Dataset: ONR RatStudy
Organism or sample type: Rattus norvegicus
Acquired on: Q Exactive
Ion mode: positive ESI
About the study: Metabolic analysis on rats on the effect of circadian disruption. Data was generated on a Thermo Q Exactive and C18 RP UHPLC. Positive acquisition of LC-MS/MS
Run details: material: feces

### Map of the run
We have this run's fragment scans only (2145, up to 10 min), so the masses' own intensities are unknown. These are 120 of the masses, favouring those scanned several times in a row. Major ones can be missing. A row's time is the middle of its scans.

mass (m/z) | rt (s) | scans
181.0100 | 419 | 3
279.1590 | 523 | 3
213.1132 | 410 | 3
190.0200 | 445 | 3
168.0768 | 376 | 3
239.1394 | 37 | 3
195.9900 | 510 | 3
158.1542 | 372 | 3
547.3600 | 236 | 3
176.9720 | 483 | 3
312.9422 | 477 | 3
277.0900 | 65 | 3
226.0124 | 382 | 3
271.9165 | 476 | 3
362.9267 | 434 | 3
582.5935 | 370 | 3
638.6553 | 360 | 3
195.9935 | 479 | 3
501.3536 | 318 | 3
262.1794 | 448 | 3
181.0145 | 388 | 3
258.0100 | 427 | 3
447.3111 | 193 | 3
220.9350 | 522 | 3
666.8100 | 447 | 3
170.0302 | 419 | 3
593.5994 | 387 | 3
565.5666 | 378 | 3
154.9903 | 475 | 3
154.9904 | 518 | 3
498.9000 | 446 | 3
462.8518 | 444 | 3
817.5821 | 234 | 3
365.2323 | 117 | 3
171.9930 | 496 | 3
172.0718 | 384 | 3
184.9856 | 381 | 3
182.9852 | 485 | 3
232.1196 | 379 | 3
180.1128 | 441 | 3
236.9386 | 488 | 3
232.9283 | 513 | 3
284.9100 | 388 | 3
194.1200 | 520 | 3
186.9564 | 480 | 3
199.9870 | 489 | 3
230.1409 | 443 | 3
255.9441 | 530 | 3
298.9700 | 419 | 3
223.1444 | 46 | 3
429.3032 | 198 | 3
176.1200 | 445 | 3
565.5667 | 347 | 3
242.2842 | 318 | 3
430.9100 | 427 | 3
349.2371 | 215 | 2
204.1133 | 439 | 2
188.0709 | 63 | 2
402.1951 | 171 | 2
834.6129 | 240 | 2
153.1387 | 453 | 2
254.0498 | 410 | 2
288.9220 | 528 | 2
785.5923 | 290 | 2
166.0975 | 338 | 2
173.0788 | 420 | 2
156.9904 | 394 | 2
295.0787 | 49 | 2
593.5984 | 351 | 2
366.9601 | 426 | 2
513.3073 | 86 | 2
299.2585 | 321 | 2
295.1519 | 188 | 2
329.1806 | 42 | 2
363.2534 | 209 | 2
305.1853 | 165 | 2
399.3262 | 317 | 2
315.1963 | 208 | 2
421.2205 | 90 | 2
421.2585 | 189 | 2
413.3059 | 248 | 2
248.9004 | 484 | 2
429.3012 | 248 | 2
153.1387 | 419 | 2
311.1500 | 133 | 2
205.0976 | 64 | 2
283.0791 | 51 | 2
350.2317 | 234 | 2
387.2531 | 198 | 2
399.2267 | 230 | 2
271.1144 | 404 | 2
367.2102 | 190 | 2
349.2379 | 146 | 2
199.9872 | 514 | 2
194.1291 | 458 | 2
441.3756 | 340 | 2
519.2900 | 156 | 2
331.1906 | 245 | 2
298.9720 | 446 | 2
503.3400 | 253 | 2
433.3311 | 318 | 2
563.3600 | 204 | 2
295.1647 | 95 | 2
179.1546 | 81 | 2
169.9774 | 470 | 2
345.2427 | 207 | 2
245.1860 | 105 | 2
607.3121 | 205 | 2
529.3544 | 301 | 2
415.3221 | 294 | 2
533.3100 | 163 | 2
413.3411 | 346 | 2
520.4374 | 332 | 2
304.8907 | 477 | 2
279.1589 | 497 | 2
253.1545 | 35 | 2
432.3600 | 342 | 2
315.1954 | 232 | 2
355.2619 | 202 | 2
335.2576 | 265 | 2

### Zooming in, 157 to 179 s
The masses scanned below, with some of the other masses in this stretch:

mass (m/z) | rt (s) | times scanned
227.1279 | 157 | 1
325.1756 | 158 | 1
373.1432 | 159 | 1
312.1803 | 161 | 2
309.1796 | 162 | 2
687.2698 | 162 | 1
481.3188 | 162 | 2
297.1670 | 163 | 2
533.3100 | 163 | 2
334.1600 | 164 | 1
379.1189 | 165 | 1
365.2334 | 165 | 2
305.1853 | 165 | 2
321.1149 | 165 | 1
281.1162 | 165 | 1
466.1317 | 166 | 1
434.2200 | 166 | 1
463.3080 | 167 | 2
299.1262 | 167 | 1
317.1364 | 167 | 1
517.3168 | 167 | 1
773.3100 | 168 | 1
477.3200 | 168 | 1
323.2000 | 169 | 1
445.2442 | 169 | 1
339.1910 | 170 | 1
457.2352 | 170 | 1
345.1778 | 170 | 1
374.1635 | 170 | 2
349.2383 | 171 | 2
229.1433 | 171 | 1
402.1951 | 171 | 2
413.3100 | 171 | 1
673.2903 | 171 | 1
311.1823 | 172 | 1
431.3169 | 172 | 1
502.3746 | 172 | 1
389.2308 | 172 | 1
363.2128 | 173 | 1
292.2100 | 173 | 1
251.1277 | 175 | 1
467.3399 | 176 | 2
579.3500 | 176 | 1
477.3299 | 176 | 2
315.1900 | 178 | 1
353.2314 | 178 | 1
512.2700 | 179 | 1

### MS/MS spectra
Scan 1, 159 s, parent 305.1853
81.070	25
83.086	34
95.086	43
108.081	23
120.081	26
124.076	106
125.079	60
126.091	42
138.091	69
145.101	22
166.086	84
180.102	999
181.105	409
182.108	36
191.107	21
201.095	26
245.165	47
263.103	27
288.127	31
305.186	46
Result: Ion formula C17H25N2O3+; adduct and structure open.
Annotated peaks:
95.086: C7H11+
124.076: C7H10NO+
126.091: C7H12NO+
138.091: C8H12NO+
166.086: C9H12NO2+
180.102: C10H14NO2+
245.165: C15H21N2O+ (C2H4O2 lost)
305.186: C17H25N2O3+ precursor

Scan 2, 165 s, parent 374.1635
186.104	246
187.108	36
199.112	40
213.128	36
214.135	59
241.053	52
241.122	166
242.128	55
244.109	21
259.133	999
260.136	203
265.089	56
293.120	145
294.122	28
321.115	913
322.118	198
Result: Likely formula C17H24O6S ([M+NH4]+, ion C17H28NO6S+).
Annotated peaks:
186.104: C13H14O+•
199.112: C14H15O+
241.053: C11H13O4S+
241.122: C16H17O2+
259.133: C16H19O3+
265.089: C14H17O3S+
293.120: C16H21O3S+
321.115: C17H21O4S+ (2 H2O + NH3 lost)

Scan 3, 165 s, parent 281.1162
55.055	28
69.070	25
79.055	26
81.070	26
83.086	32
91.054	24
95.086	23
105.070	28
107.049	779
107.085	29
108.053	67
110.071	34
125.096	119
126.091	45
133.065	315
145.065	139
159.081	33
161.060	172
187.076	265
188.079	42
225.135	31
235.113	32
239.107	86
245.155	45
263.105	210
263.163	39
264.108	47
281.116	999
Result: Ion formula C18H17O3+; adduct and structure open.
Annotated peaks:
83.086: C6H11+
107.049: C7H7O+
133.065: C9H9O+
145.065: C10H9O+
159.081: C11H11O+
161.060: C10H9O2+
187.076: C12H11O2+ (C6H6O lost)
235.113: C17H15O+ (CH2O2 lost)
239.107: C16H15O2+ (C2H2O lost)
263.105: C18H15O2+ (H2O lost)
281.116: C18H17O3+ precursor
Chance of each structure:
24% Enterolactone, O=C1OCC(Cc2cccc(O)c2)C1Cc1cccc(O)c1 as [M+H-H2O]+
9% O=CC(=Cc1ccc(O)cc1)CC=Cc1ccc(O)cc1 as [M+H]+
67% not listed

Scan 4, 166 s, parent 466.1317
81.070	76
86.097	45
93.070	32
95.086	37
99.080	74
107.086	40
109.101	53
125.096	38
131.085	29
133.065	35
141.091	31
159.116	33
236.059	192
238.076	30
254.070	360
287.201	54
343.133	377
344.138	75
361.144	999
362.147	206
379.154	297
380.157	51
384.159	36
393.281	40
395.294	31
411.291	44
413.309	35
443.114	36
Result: By mass alone: 109.101 C8H13+, 81.070 C6H9+. No confident formula. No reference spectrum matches.

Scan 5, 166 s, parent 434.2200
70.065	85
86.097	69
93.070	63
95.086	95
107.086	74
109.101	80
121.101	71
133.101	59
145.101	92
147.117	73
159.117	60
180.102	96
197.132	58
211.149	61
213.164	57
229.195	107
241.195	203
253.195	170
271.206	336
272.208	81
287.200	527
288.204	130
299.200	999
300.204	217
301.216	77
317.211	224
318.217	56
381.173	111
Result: By mass alone: 159.117 C12H15+, 147.117 C11H15+, 145.101 C11H13+, 133.101 C10H13+, 109.101 C8H13+, 107.086 C8H11+, 95.086 C7H11+, 93.070 C7H9+, 86.097 C5H12N+, 70.065 C4H8N+. No confident formula. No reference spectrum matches.

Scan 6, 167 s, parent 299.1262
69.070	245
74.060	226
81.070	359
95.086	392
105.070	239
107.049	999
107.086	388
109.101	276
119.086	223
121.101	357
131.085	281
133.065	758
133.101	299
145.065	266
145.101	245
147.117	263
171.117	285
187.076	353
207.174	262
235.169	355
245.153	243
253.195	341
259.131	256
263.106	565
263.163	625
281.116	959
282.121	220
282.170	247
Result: Tentatively Enterolactone, O=C1OCC(Cc2cccc(O)c2)C1Cc1cccc(O)c1 (C18H18O4, [M+H]+). A better scan would help confirm this.
Annotated peaks:
69.070: C5H9+
81.070: C6H9+
95.086: C7H11+
105.070: C8H9+
107.049: C7H7O+
107.086: C8H11+
109.101: C8H13+
119.086: C9H11+
131.085: C10H11+
133.065: C9H9O+
133.101: C10H13+
145.065: C10H9O+
145.101: C11H13+
147.117: C11H15+
171.117: C13H15+
187.076: C12H11O2+
263.106: C18H15O2+ (2 H2O lost)
281.116: C18H17O3+ (H2O lost)
Chance of each structure for C18H18O4 [M+H]+:
50% Enterolactone, O=C1OCC(Cc2cccc(O)c2)C1Cc1cccc(O)c1
3% 4,5-bis[(3-hydroxyphenyl)methyl]oxolan-3-one, O=C1COC(Cc2cccc(O)c2)C1Cc1cccc(O)c1
47% not listed

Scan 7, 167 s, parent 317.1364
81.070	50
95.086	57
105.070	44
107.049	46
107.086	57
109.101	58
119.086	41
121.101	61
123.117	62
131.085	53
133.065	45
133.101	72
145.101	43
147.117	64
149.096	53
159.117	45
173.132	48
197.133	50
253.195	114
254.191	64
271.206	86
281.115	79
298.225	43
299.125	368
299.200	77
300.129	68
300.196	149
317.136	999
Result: Likely formula C16H22O5 ([M+Na]+, ion C16H22NaO5+).
Annotated peaks:
81.070: C6H9+
95.086: C7H11+
105.070: C8H9+
107.049: C7H7O+
107.086: C8H11+
109.101: C8H13+
119.086: C9H11+
123.117: C9H15+
131.085: C10H11+
133.065: C9H9O+
133.101: C10H13+
145.101: C11H13+
147.117: C11H15+
149.096: C10H13O+
159.117: C12H15+
173.132: C13H17+
197.133: C15H17+
299.125: C16H20NaO4+ (H2O lost)
317.136: C16H22NaO5+ precursor
Chance of each structure for C16H22O5 [M+Na]+:
14% Tocopheronic acid, CC1=C(C)C(=O)C(CCC(C)(O)CCC(=O)O)=C(C)C1=O
86% not listed

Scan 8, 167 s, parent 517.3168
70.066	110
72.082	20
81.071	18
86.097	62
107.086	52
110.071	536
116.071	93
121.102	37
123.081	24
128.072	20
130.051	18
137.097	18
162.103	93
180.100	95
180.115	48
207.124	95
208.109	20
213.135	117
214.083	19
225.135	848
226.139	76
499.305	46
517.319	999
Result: By mass alone: 116.071 C5H10NO2+, 107.086 C8H11+, 86.097 C5H12N+, 70.066 C4H8N+. No confident formula. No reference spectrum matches.

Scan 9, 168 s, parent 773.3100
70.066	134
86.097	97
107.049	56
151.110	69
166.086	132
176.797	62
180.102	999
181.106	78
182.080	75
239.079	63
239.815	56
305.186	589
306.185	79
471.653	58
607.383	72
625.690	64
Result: By mass alone: 86.097 C5H12N+, 70.066 C4H8N+. No confident formula. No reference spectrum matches.

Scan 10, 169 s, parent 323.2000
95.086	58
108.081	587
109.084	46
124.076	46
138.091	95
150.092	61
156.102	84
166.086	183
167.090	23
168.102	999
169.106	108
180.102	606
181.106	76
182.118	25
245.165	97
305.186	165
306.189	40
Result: By mass alone: 108.081 C7H10N+, 95.086 C7H11+. No confident formula. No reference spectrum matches.

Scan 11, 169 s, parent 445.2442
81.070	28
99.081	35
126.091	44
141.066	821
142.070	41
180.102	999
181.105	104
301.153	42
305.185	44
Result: By mass alone: 141.066 C6H9N2O2+. Tentative formulas, best first: C23H33N4O5+ 0.13. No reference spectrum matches.

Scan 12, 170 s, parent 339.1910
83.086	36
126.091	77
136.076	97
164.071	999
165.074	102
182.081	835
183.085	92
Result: Tentative formulas, best first: C17H27N2O5+ 0.51. If C17H27N2O5+: peaks explained: 182.081 C9H12NO3+, 164.071 C9H10NO2+, 136.076 C8H10NO+, 126.091 C7H12NO+. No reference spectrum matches.

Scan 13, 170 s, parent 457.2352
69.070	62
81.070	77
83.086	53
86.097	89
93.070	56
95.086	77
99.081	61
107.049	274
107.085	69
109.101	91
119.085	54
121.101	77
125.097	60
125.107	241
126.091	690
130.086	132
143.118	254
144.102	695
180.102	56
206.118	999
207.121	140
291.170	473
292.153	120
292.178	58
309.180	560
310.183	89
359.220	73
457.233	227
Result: Best ion formula, uncertain: C25H33N2O6+.
Annotated peaks:
69.070: C5H9+
81.070: C6H9+
83.086: C6H11+
86.097: C5H12N+
93.070: C7H9+
95.086: C7H11+
99.081: C6H11O+
107.049: C7H7O+
107.085: C8H11+
109.101: C8H13+
119.085: C9H11+
125.097: C8H13O+
125.107: C7H13N2+
126.091: C7H12NO+
130.086: C6H12NO2+
143.118: C7H15N2O+
144.102: C7H14NO2+
180.102: C10H14NO2+
206.118: C12H16NO2+
291.170: C16H23N2O3+
292.153: C16H22NO4+
309.180: C16H25N2O4+
457.233: C25H33N2O6+ precursor
Chance of each structure for C25H32N2O6 [M+H]+:
12% O=C(O)CCCN(CCCNC(=O)CCc1ccc(O)cc1)C(=O)CCc1ccc(O)cc1 (in silico)
88% not listed

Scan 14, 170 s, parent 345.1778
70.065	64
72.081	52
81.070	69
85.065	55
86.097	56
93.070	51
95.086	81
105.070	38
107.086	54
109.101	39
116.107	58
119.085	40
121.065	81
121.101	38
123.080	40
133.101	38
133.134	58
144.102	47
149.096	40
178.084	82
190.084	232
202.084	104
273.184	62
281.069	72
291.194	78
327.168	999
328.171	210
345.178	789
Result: Best ion formula, uncertain: C14H25N4O6+. The call may need more than this one scan.
Annotated peaks:
70.065: C4H8N+
72.081: C4H10N+
81.070: C6H9+
85.065: C5H9O+
86.097: C5H12N+
93.070: C7H9+
95.086: C7H11+
107.086: C8H11+
116.107: C6H14NO+
121.065: C8H9O+
123.080: C8H11O+
133.134: C6H17N2O+
144.102: C7H14NO2+
327.168: C14H23N4O5+ (H2O lost)
345.178: C14H25N4O6+ precursor

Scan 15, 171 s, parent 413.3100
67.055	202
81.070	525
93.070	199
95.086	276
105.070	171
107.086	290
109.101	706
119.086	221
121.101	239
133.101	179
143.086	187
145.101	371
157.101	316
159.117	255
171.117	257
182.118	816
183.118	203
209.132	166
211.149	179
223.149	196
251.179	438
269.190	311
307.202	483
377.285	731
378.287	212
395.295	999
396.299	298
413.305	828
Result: By mass alone: 171.117 C13H15+, 159.117 C12H15+, 157.101 C12H13+, 145.101 C11H13+, 143.086 C11H11+, 133.101 C10H13+, 119.086 C9H11+, 109.101 C8H13+, 107.086 C8H11+, 105.070 C8H9+, 95.086 C7H11+, 93.070 C7H9+, 81.070 C6H9+, 67.055 C5H7+. No confident formula. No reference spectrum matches.

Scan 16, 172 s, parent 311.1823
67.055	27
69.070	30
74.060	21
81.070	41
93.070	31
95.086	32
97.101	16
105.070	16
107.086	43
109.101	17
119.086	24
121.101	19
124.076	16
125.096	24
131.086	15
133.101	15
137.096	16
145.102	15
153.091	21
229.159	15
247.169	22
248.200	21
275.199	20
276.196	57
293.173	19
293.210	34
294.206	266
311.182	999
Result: By mass alone: 145.102 C11H13+, 133.101 C10H13+, 131.086 C10H11+, 119.086 C9H11+, 109.101 C8H13+, 107.086 C8H11+, 105.070 C8H9+, 97.101 C7H13+, 95.086 C7H11+, 93.070 C7H9+, 81.070 C6H9+, 74.060 C3H8NO+, 69.070 C5H9+, 67.055 C5H7+. No confident formula. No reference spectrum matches.

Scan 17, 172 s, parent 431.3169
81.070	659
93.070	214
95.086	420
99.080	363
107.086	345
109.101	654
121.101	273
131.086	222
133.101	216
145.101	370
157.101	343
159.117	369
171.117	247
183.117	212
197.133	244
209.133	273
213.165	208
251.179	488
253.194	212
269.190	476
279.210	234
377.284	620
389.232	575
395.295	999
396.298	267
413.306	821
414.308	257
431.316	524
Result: Ion formula C27H43O4+; adduct and structure open. A better scan would help confirm this.
Annotated peaks:
81.070: C6H9+
93.070: C7H9+
95.086: C7H11+
99.080: C6H11O+
107.086: C8H11+
109.101: C8H13+
131.086: C10H11+
133.101: C10H13+
145.101: C11H13+
157.101: C12H13+
159.117: C12H15+
171.117: C13H15+
183.117: C14H15+
197.133: C15H17+
209.133: C16H17+
213.165: C16H21+
253.194: C19H25+
269.190: C19H25O+
377.284: C27H37O+ (3 H2O lost)
395.295: C27H39O2+ (2 H2O lost)
413.306: C27H41O3+ (H2O lost)
431.316: C27H43O4+ precursor

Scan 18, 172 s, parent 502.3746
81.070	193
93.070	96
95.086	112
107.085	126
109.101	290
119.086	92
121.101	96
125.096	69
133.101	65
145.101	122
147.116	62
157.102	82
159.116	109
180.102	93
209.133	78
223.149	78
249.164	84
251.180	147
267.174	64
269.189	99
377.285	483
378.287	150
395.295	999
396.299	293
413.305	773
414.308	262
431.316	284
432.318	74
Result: Likely formula C27H48O7 ([M+NH4]+, ion C27H52NO7+).

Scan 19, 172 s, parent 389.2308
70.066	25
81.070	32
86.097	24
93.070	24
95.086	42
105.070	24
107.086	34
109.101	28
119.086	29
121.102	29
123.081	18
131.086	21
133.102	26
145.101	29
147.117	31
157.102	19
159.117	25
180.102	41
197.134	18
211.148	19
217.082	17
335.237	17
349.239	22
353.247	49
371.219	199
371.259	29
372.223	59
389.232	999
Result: Neutral losses: H2O to 371.219. By mass alone: 159.117 C12H15+, 157.102 C12H13+, 147.117 C11H15+, 145.101 C11H13+, 133.102 C10H13+, 131.086 C10H11+, 119.086 C9H11+, 109.101 C8H13+, 107.086 C8H11+, 105.070 C8H9+, 95.086 C7H11+, 93.070 C7H9+, 86.097 C5H12N+, 81.070 C6H9+, 70.066 C4H8N+. Tentative formulas, best first: C18H33N2O7+ 0.12. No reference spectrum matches.

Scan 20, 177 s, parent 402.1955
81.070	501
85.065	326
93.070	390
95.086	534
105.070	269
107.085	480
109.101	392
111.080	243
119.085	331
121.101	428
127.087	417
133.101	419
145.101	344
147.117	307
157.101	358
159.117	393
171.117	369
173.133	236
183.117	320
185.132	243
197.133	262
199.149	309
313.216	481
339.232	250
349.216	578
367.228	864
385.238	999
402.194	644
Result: By mass alone: 173.133 C13H17+, 171.117 C13H15+, 159.117 C12H15+, 157.101 C12H13+, 147.117 C11H15+, 145.101 C11H13+, 133.101 C10H13+, 119.085 C9H11+, 109.101 C8H13+, 107.085 C8H11+, 105.070 C8H9+, 95.086 C7H11+, 93.070 C7H9+, 81.070 C6H9+. No confident formula. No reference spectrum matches.

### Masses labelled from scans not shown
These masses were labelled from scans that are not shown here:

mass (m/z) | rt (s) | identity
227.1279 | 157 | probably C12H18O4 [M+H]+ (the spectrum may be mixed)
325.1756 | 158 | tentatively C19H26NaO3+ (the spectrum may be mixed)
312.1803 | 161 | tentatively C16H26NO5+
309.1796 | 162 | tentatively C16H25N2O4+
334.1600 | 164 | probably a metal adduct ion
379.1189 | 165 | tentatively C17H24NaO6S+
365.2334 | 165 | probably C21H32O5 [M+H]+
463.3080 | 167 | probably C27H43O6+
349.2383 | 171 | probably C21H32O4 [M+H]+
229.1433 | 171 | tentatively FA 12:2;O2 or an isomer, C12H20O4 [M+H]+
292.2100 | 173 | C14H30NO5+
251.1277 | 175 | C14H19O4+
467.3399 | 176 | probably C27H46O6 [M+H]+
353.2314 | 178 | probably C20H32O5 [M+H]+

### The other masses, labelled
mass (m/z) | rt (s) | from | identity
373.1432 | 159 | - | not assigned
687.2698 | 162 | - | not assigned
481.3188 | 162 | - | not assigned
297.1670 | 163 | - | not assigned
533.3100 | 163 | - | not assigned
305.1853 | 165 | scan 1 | C17H25N2O3+
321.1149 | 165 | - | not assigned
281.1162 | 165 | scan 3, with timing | probably [M+H-H2O]+ of the molecule that gives 299.1262 (tentatively Enterolactone)
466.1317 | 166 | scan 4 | not assigned
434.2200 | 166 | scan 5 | not assigned
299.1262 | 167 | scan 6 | tentatively Enterolactone, C18H18O4 [M+H]+
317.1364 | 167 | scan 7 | probably C16H22O5 [M+Na]+
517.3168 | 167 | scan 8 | not assigned
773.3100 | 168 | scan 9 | not assigned
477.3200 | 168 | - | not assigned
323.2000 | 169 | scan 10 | not assigned
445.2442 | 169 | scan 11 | not assigned
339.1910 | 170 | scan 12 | not assigned
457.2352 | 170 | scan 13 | tentatively C25H33N2O6+
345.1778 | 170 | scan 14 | tentatively C14H25N4O6+
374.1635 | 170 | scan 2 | probably C17H24O6S [M+NH4]+
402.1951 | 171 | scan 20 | not assigned
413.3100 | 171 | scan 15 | not assigned
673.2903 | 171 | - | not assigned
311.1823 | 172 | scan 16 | not assigned
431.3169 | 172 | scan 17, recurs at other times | probably C27H43O4+ (perhaps background, or a peak's tail)
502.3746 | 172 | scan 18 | probably C27H48O7 [M+NH4]+
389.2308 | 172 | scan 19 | not assigned
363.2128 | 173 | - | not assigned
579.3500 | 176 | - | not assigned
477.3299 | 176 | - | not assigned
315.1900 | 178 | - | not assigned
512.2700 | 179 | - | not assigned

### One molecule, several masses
- At 167 s, 2 masses probably come from one molecule, tentatively Enterolactone (C18H18O4): 299.1262 [M+H]+ and 281.1162 [M+H-H2O]+.